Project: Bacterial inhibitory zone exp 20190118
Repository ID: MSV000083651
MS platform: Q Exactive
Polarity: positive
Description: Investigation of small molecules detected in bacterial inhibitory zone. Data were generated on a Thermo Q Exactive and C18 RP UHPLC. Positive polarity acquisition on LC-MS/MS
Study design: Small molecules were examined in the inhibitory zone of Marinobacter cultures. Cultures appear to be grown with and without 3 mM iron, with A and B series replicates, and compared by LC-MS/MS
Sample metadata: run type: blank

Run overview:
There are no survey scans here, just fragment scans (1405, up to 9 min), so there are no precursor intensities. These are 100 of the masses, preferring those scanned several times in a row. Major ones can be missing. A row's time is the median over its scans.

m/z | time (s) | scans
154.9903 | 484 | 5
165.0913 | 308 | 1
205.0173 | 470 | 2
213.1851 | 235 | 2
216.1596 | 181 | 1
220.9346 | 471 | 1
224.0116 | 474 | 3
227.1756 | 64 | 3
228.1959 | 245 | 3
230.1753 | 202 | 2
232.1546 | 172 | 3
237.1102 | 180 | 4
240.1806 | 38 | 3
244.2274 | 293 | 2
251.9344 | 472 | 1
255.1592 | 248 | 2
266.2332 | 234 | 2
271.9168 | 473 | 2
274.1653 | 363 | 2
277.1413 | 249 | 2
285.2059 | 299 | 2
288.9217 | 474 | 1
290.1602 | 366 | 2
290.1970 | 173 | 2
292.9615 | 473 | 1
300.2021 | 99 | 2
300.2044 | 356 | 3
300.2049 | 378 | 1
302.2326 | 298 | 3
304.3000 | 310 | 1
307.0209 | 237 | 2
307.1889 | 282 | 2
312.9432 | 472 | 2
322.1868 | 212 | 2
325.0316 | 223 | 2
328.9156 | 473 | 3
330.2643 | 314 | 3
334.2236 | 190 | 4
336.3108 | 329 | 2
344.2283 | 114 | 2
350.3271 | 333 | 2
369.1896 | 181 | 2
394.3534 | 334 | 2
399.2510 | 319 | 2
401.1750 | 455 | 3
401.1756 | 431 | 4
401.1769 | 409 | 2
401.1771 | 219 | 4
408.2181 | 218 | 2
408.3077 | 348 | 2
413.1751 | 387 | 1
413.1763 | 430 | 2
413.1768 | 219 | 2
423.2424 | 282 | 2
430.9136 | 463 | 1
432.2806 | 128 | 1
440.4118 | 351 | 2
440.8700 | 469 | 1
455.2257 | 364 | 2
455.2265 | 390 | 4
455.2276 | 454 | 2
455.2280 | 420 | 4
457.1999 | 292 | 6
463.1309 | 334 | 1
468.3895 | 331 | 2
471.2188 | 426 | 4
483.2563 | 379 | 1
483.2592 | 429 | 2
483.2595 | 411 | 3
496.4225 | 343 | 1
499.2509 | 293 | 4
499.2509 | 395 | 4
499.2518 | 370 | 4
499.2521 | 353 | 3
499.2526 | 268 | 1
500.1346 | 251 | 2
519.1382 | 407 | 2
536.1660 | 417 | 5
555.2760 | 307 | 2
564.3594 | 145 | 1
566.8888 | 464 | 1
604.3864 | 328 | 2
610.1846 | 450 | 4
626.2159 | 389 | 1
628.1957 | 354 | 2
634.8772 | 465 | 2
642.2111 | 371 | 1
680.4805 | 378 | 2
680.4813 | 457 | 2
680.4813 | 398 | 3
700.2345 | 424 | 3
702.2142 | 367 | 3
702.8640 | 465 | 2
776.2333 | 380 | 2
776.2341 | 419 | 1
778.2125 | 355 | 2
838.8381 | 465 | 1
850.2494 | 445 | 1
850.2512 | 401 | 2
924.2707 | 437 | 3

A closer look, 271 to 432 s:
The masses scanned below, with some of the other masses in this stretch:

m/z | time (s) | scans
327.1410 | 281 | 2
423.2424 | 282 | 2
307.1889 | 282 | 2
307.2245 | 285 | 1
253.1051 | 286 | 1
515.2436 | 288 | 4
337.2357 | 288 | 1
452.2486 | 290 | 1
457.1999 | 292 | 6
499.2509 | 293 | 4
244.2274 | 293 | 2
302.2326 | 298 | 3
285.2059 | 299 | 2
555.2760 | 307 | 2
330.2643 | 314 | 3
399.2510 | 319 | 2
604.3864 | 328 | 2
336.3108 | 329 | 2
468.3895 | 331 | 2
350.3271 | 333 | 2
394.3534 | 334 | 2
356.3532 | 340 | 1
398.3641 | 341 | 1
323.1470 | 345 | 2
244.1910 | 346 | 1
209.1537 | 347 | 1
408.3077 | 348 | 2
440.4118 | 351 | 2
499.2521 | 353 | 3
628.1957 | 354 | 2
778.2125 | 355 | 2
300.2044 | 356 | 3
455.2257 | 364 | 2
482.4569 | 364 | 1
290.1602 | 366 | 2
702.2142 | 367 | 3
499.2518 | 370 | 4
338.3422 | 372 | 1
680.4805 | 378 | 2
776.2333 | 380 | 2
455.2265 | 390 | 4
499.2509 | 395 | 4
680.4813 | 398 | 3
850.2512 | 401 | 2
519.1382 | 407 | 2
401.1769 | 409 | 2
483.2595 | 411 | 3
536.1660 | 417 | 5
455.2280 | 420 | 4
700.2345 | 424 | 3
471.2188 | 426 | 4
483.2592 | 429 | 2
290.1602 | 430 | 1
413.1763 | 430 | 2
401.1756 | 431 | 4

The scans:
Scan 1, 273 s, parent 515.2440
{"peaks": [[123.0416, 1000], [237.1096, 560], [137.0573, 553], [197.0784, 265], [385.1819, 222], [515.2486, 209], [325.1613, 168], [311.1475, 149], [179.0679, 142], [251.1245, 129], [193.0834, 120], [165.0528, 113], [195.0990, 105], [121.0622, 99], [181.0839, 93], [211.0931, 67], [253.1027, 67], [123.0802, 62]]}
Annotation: Ion C23H40NaO11+, likely [M+Na]+ of C23H40O11; structure open.
Annotated peaks:
121.0622 C6H10NaO+
137.0573 C6H10NaO2+
165.0528 C7H10NaO3+
179.0679 C8H12NaO3+
181.0839 C8H14NaO3+
193.0834 C9H14NaO3+
195.0990 C9H16NaO3+
197.0784 C8H14NaO4+
211.0931 C9H16NaO4+
237.1096 C11H18NaO4+
251.1245 C12H20NaO4+
253.1027 C20H13+
325.1613 C15H26NaO6+ loss of C8H14O5
385.1819 C17H30NaO8+ loss of C6H10O3
515.2486 precursor

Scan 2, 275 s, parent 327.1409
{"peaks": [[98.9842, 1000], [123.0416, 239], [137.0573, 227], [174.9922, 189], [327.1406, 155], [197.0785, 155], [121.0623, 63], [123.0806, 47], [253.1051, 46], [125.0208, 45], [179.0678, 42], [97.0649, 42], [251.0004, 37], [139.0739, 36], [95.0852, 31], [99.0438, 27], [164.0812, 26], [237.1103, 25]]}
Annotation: Ion C14H24NaO7+, likely [M+Na]+ of C14H24O7; structure open. A better scan would help confirm this.
Annotated peaks:
97.0649 C6H9O+
121.0623 C6H10NaO+
125.0208 C4H6NaO3+
137.0573 C6H10NaO2+ loss of C8H14O5
179.0678 C8H12NaO3+ loss of C6H12O4
197.0785 C8H14NaO4+ loss of C6H10O3
253.1051 C11H18NaO5+ loss of C3H6O2
327.1406 precursor

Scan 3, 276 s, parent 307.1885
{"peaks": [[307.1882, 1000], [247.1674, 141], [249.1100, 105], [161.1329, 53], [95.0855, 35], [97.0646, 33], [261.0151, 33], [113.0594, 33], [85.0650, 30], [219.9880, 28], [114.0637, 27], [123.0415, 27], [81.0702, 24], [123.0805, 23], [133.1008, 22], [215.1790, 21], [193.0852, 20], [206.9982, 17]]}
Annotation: Tentative composition C16H28NaO4+.
Annotated peaks:
81.0702 C6H9+
85.0650 C5H9O+
95.0855 C7H11+
97.0646 C6H9O+
113.0594 C6H9O2+ loss of C10H19NaO2
133.1008 C10H13+
161.1329 C12H17+
215.1790 C16H23+
247.1674 C14H24NaO2+ loss of C2H4O2
249.1100 C12H18NaO4+ loss of C4H10
307.1882 precursor
Chance of each structure for C16H28O4 [M+Na]+:
Decytospolide B, CCCCCC1OC(CC(=O)CC)CCC1OC(C)=O (0.09)
[(Z)-3-acetyloxydodec-5-enyl] acetate, CCCCCCC=CCC(CCOC(C)=O)OC(C)=O (0.07)
CC(=O)OC1CC(C2CCCCC2)OC(C(C)(C)C)O1 (0.03)
not listed (0.81)

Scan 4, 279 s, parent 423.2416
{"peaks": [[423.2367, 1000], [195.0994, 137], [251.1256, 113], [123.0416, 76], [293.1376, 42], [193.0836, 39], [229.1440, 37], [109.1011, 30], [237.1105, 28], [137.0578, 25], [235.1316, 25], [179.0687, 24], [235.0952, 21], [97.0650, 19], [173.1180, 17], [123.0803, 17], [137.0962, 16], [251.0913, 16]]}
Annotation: By mass alone: 173.1180 C9H17O3+, 109.1011 C8H13+.

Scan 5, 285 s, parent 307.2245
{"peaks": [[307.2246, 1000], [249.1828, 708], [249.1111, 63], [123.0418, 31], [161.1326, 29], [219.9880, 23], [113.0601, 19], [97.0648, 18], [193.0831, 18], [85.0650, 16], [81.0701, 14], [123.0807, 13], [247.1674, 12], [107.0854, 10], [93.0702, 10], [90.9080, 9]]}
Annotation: Tentative composition C17H32NaO3+.
Annotated peaks:
161.1326 C12H17+
249.1828 C14H26NaO2+ loss of C3H6O
307.2246 precursor

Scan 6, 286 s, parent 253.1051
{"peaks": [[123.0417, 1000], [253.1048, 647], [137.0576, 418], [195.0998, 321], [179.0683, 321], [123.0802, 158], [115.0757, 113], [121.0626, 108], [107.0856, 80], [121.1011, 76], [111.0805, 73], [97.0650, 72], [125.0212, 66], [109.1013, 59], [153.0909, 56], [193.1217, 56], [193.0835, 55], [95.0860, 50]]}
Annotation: Ion C11H18NaO5+, likely [M+Na]+ of C11H18O5; structure open.
Annotated peaks:
95.0860 C7H11+ loss of C4H7NaO5
97.0650 C6H9O+ loss of C5H9NaO4
107.0856 C8H11+ loss of C3H7NaO5
109.1013 C8H13+ loss of C3H5NaO5
111.0805 C7H11O+ loss of C4H7NaO4
115.0757 C6H11O2+ loss of C5H7NaO3
121.0626 C6H10NaO+ loss of C5H8O4
121.1011 C9H13+ loss of C2H5NaO5
125.0212 C4H6NaO3+ loss of C7H12O2
137.0576 C6H10NaO2+ loss of C5H8O3
153.0909 C9H13O2+ loss of C2H5NaO3
179.0683 C8H12NaO3+ loss of C3H6O2
193.0835 C9H14NaO3+ loss of C2H4O2
195.0998 C9H16NaO3+ loss of C2H2O2
253.1048 precursor

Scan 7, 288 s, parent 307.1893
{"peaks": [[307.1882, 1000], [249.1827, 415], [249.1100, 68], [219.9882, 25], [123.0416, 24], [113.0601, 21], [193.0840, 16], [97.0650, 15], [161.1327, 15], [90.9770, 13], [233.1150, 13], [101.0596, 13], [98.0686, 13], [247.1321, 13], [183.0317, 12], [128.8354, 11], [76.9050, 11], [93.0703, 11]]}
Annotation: Tentative composition C16H28NaO4+. A better scan would help confirm this.
Annotated peaks:
113.0601 C6H9O2+ loss of C10H19NaO2
249.1100 C12H18NaO4+ loss of C4H10
249.1827 C14H26NaO2+ loss of C2H2O2
307.1882 precursor

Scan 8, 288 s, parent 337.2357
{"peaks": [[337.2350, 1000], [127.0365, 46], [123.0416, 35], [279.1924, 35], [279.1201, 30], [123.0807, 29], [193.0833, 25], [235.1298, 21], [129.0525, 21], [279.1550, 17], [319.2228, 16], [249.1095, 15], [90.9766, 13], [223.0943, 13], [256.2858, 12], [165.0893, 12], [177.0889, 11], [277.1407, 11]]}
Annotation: Tentative composition C18H34NaO4+.
Annotated peaks:
127.0365 C4H8NaO3+
129.0525 C4H10NaO3+
165.0893 C8H14NaO2+ loss of C10H20O2
177.0889 C9H14NaO2+ loss of C9H20O2
193.0833 C9H14NaO3+ loss of C9H20O
223.0943 C10H16NaO4+ loss of C8H18
235.1298 C12H20NaO3+ loss of C6H14O
279.1924 C15H28NaO3+ loss of C3H6O
319.2228 C18H32NaO3+ loss of H2O
337.2350 precursor
Chance of each structure for C18H34O4 [M+Na]+:
(2,2-dimethyl-1,3-dioxolan-4-yl)methyl dodecanoate, CCCCCCCCCCCC(=O)OCC1COC(C)(C)O1 (0.12)
not listed (0.88)

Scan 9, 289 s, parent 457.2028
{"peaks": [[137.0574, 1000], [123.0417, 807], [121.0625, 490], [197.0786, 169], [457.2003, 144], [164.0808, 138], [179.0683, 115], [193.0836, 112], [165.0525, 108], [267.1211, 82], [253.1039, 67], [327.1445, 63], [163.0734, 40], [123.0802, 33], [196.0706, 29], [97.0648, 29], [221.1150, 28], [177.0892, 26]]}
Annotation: Ion C20H34NaO10+, likely [M+Na]+ of C20H34O10; structure open.
Annotated peaks:
121.0625 C6H10NaO+
137.0574 C6H10NaO2+
165.0525 C7H10NaO3+
179.0683 C8H12NaO3+
193.0836 C9H14NaO3+
197.0786 C8H14NaO4+
253.1039 C11H18NaO5+
267.1211 C12H20NaO5+ loss of C8H14O5
327.1445 C16H23O7+
457.2003 precursor

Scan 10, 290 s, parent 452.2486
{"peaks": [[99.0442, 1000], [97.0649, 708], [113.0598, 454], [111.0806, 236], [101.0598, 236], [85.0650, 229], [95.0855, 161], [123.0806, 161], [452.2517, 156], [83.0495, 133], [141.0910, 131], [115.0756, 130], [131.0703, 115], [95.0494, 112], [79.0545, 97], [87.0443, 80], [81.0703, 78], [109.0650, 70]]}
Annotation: Ion C20H38NO10+, likely [M+NH4]+ of C20H34O10; structure open.
Annotated peaks:
79.0545 C6H7+
81.0703 C6H9+
83.0495 C5H7O+
85.0650 C5H9O+
87.0443 C4H7O2+
95.0494 C6H7O+
95.0855 C7H11+
97.0649 C6H9O+
99.0442 C5H7O2+
101.0598 C5H9O2+
109.0650 C7H9O+
111.0806 C7H11O+
113.0598 C6H9O2+
115.0756 C6H11O2+
131.0703 C6H11O3+
141.0910 C8H13O2+
452.2517 precursor

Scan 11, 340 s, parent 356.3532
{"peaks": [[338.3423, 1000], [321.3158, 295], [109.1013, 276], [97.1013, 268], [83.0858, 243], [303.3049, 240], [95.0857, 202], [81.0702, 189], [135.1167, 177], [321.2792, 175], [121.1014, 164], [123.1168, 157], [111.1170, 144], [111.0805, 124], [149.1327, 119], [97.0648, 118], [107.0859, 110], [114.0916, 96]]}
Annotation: The ion is C22H46NO2+. Class: Fatty Acyls.
Annotated peaks:
81.0702 C6H9+
83.0858 C6H11+
95.0857 C7H11+
97.0648 C6H9O+
97.1013 C7H13+
107.0859 C8H11+
109.1013 C8H13+
111.0805 C7H11O+
111.1170 C8H15+
114.0916 C6H12NO+
121.1014 C9H13+
123.1168 C9H15+
135.1167 C10H15+
149.1327 C11H17+
303.3049 C22H39+ loss of 2 H2O + NH3
321.3158 C22H41O+ loss of H2O + NH3
338.3423 C22H44NO+ loss of H2O

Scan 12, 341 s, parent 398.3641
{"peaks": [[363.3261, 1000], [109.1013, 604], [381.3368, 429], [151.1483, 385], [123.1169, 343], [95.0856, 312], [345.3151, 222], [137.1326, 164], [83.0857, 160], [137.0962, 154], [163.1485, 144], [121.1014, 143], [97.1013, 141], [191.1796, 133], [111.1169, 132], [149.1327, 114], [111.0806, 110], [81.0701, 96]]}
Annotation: The ion is C24H48NO3+.
Annotated peaks:
81.0701 C6H9+
83.0857 C6H11+
95.0856 C7H11+
97.1013 C7H13+
109.1013 C8H13+
111.0806 C7H11O+
111.1169 C8H15+
121.1014 C9H13+
123.1169 C9H15+
137.0962 C9H13O+
137.1326 C10H17+
149.1327 C11H17+
151.1483 C11H19+
163.1485 C12H19+
191.1796 C14H23+
345.3151 C24H41O+ loss of 2 H2O + NH3
363.3261 C24H43O2+ loss of H2O + NH3
381.3368 C24H45O3+ loss of NH3

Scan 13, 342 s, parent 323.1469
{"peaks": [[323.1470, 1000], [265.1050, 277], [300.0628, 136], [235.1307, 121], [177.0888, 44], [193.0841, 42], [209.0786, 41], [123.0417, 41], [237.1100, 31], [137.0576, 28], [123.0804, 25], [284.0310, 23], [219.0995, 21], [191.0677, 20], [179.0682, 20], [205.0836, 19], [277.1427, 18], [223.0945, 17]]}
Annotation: Ion C15H24NaO6+, likely [M+Na]+ of C15H24O6; structure open.
Annotated peaks:
137.0576 C6H10NaO2+ loss of C9H14O4
177.0888 C9H14NaO2+ loss of C6H10O4
179.0682 C8H12NaO3+ loss of C7H12O3
191.0677 C9H12NaO3+ loss of C6H12O3
193.0841 C9H14NaO3+ loss of C6H10O3
205.0836 C10H14NaO3+ loss of C5H10O3
209.0786 C9H14NaO4+ loss of C6H10O2
219.0995 C11H16NaO3+ loss of C4H8O3
223.0945 C10H16NaO4+ loss of C5H8O2
235.1307 C12H20NaO3+ loss of C3H4O3
237.1100 C11H18NaO4+ loss of C4H6O2
265.1050 C12H18NaO5+ loss of C3H6O
277.1427 C14H22NaO4+ loss of CH2O2
323.1470 precursor

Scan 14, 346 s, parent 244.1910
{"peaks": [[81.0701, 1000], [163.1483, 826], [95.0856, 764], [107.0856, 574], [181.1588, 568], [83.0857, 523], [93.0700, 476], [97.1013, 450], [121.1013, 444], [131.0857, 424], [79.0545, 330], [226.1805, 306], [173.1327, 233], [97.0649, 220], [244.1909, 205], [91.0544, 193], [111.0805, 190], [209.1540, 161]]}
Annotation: The ion is C13H26NO3+.
Annotated peaks:
79.0545 C6H7+
81.0701 C6H9+ loss of C7H17NO3
83.0857 C6H11+ loss of C7H15NO3
91.0544 C7H7+
93.0700 C7H9+
95.0856 C7H11+ loss of C6H15NO3
97.0649 C6H9O+ loss of C7H17NO2
97.1013 C7H13+ loss of C6H13NO3
107.0856 C8H11+
111.0805 C7H11O+ loss of C6H15NO2
121.1013 C9H13+
131.0857 C10H11+
163.1483 C12H19+
173.1327 C13H17+
181.1588 C12H21O+ loss of CH5NO2
209.1540 C13H21O2+ loss of H2O + NH3
226.1805 C13H24NO2+ loss of H2O
244.1909 precursor

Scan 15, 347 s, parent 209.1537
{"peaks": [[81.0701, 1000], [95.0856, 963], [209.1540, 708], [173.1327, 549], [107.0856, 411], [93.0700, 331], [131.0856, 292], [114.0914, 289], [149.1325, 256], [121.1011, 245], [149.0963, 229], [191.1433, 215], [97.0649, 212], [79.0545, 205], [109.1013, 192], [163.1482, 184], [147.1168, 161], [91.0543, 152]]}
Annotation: The ion is C13H21O2+.
Annotated peaks:
79.0545 C6H7+ loss of C7H14O2
81.0701 C6H9+ loss of C7H12O2
91.0543 C7H7+ loss of C6H14O2
93.0700 C7H9+ loss of C6H12O2
95.0856 C7H11+ loss of C6H10O2
97.0649 C6H9O+ loss of C7H12O
107.0856 C8H11+ loss of C5H10O2
109.1013 C8H13+ loss of C5H8O2
121.1011 C9H13+ loss of C4H8O2
131.0856 C10H11+
147.1168 C11H15+ loss of C2H6O2
149.0963 C10H13O+ loss of C3H8O
149.1325 C11H17+ loss of C2H4O2
163.1482 C12H19+ loss of CH2O2
173.1327 C13H17+ loss of 2 H2O
191.1433 C13H19O+ loss of H2O
209.1540 precursor

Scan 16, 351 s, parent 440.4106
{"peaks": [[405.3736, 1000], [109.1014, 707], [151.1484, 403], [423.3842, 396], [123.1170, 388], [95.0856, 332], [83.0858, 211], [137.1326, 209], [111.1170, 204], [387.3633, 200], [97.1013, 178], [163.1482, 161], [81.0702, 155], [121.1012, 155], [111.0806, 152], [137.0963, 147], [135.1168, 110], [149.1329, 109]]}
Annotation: The ion is C27H54NO3+.
Annotated peaks:
81.0702 C6H9+
83.0858 C6H11+
95.0856 C7H11+
97.1013 C7H13+
109.1014 C8H13+
111.0806 C7H11O+
111.1170 C8H15+
121.1012 C9H13+
123.1170 C9H15+
135.1168 C10H15+
137.0963 C9H13O+
137.1326 C10H17+
149.1329 C11H17+
151.1484 C11H19+
163.1482 C12H19+
387.3633 C27H47O+ loss of 2 H2O + NH3
405.3736 C27H49O2+ loss of H2O + NH3
423.3842 C27H51O3+ loss of NH3

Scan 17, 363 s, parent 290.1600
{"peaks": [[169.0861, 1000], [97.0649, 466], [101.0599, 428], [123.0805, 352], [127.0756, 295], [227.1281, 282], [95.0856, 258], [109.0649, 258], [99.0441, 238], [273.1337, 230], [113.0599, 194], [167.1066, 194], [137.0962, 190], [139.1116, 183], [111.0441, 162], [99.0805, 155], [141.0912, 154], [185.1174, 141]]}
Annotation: The ion is C13H24NO6+.
Annotated peaks:
95.0856 C7H11+ loss of C6H13NO6
97.0649 C6H9O+ loss of C7H15NO5
99.0441 C5H7O2+ loss of C8H17NO4
99.0805 C6H11O+ loss of C7H13NO5
101.0599 C5H9O2+ loss of C8H15NO4
109.0649 C7H9O+ loss of C6H15NO5
111.0441 C6H7O2+ loss of C7H17NO4
113.0599 C6H9O2+ loss of C7H15NO4
127.0756 C7H11O2+ loss of C6H13NO4
137.0962 C9H13O+ loss of C4H11NO5
139.1116 C9H15O+ loss of C4H9NO5
141.0912 C8H13O2+ loss of C5H11NO4
167.1066 C10H15O2+ loss of C3H9NO4
169.0861 C9H13O3+ loss of C4H11NO3
185.1174 C10H17O3+ loss of C3H7NO3
227.1281 C12H19O4+ loss of CH5NO2
273.1337 C13H21O6+ loss of NH3

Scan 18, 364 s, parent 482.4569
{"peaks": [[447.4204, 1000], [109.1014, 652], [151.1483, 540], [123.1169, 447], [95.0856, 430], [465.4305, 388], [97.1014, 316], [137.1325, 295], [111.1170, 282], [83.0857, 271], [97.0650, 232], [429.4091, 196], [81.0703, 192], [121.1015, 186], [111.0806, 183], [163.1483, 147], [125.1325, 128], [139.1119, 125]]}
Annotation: The ion is C30H60NO3+.
Annotated peaks:
81.0703 C6H9+
83.0857 C6H11+
95.0856 C7H11+
97.0650 C6H9O+
97.1014 C7H13+
109.1014 C8H13+
111.0806 C7H11O+
111.1170 C8H15+
121.1015 C9H13+
123.1169 C9H15+
125.1325 C9H17+
137.1325 C10H17+
139.1119 C9H15O+
151.1483 C11H19+
163.1483 C12H19+
429.4091 C30H53O+ loss of 2 H2O + NH3
447.4204 C30H55O2+ loss of H2O + NH3
465.4305 C30H57O3+ loss of NH3

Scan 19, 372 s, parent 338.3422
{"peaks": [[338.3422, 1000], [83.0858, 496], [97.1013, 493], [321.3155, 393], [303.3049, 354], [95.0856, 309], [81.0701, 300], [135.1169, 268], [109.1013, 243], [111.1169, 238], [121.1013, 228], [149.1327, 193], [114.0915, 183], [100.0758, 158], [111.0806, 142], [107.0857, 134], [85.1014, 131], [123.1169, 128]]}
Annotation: Ion C22H44NO+, likely [M+H]+ of C22H43NO; structure open. Class: Fatty Acyls.
Annotated peaks:
81.0701 C6H9+
83.0858 C6H11+
85.1014 C6H13+
95.0856 C7H11+
97.1013 C7H13+
100.0758 C5H10NO+
107.0857 C8H11+
109.1013 C8H13+
111.0806 C7H11O+
111.1169 C8H15+
114.0915 C6H12NO+
121.1013 C9H13+
123.1169 C9H15+
135.1169 C10H15+
149.1327 C11H17+
303.3049 C22H39+ loss of H2O + NH3
321.3155 C22H41O+ loss of NH3
338.3422 precursor

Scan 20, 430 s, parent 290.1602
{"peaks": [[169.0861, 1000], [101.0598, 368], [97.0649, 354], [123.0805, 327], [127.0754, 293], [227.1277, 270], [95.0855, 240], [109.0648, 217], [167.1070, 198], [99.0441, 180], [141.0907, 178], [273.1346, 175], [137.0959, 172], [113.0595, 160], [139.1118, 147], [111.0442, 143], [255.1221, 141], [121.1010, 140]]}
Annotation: The ion is C13H24NO6+.
Annotated peaks:
95.0855 C7H11+ loss of C6H13NO6
97.0649 C6H9O+ loss of C7H15NO5
99.0441 C5H7O2+ loss of C8H17NO4
101.0598 C5H9O2+ loss of C8H15NO4
109.0648 C7H9O+ loss of C6H15NO5
111.0442 C6H7O2+ loss of C7H17NO4
113.0595 C6H9O2+ loss of C7H15NO4
121.1010 C9H13+ loss of C4H11NO6
127.0754 C7H11O2+ loss of C6H13NO4
137.0959 C9H13O+ loss of C4H11NO5
139.1118 C9H15O+ loss of C4H9NO5
141.0907 C8H13O2+ loss of C5H11NO4
167.1070 C10H15O2+ loss of C3H9NO4
169.0861 C9H13O3+ loss of C4H11NO3
227.1277 C12H19O4+ loss of CH5NO2
255.1221 C13H19O5+ loss of H2O + NH3
273.1346 C13H21O6+ loss of NH3

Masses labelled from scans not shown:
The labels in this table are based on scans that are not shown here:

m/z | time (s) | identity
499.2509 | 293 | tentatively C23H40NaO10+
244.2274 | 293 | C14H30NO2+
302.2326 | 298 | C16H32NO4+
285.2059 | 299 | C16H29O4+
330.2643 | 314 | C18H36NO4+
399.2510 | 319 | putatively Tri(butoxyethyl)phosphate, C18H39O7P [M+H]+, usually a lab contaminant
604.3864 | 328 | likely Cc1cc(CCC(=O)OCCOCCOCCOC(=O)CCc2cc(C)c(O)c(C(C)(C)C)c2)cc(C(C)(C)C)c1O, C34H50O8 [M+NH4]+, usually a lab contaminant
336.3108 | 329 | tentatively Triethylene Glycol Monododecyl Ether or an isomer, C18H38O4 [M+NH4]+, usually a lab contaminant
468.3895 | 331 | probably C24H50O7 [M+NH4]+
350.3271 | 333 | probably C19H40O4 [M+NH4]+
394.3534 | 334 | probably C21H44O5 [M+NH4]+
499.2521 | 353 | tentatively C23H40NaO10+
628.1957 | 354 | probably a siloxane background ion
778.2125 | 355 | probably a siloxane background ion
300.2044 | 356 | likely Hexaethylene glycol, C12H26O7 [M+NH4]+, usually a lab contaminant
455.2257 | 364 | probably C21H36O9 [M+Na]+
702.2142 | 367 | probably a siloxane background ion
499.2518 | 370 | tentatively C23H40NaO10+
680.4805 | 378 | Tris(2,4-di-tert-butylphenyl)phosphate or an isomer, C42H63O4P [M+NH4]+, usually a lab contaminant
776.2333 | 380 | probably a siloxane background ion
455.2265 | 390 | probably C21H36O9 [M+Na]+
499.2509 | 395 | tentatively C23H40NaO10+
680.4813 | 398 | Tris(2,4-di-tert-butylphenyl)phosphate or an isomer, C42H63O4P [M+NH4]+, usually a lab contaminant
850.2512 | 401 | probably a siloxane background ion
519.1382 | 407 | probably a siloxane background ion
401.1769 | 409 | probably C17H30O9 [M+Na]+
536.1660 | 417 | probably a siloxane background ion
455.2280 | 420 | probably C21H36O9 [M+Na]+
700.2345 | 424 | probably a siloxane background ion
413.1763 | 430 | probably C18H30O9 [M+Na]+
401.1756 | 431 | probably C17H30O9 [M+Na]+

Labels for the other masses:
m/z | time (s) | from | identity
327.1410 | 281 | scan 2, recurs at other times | probably C14H24O7 [M+Na]+ (perhaps background, or a peak's tail)
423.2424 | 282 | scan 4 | unknown
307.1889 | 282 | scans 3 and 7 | tentatively C16H28NaO4+
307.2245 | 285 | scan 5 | tentatively C17H32NaO3+
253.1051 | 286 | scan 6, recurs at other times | probably C11H18O5 [M+Na]+ (perhaps background, or a peak's tail)
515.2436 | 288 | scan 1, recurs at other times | probably C23H40O11 [M+Na]+ (perhaps background, or a peak's tail)
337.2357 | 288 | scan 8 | tentatively C18H34NaO4+
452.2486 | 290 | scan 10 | probably C20H34O10 [M+NH4]+
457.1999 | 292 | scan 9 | probably C20H34O10 [M+Na]+
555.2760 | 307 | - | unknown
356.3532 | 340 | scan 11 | C22H46NO2+
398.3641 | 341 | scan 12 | C24H48NO3+
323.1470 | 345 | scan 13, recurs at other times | probably C15H24O6 [M+Na]+ (perhaps background, or a peak's tail)
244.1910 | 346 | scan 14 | C13H26NO3+
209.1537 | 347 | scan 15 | C13H21O2+
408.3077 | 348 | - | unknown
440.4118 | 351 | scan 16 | C27H54NO3+
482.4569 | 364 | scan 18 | C30H60NO3+
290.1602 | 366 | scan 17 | C13H24NO6+
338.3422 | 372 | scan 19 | probably C22H43NO [M+H]+
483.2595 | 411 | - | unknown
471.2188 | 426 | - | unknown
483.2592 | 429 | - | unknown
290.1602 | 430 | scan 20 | C13H24NO6+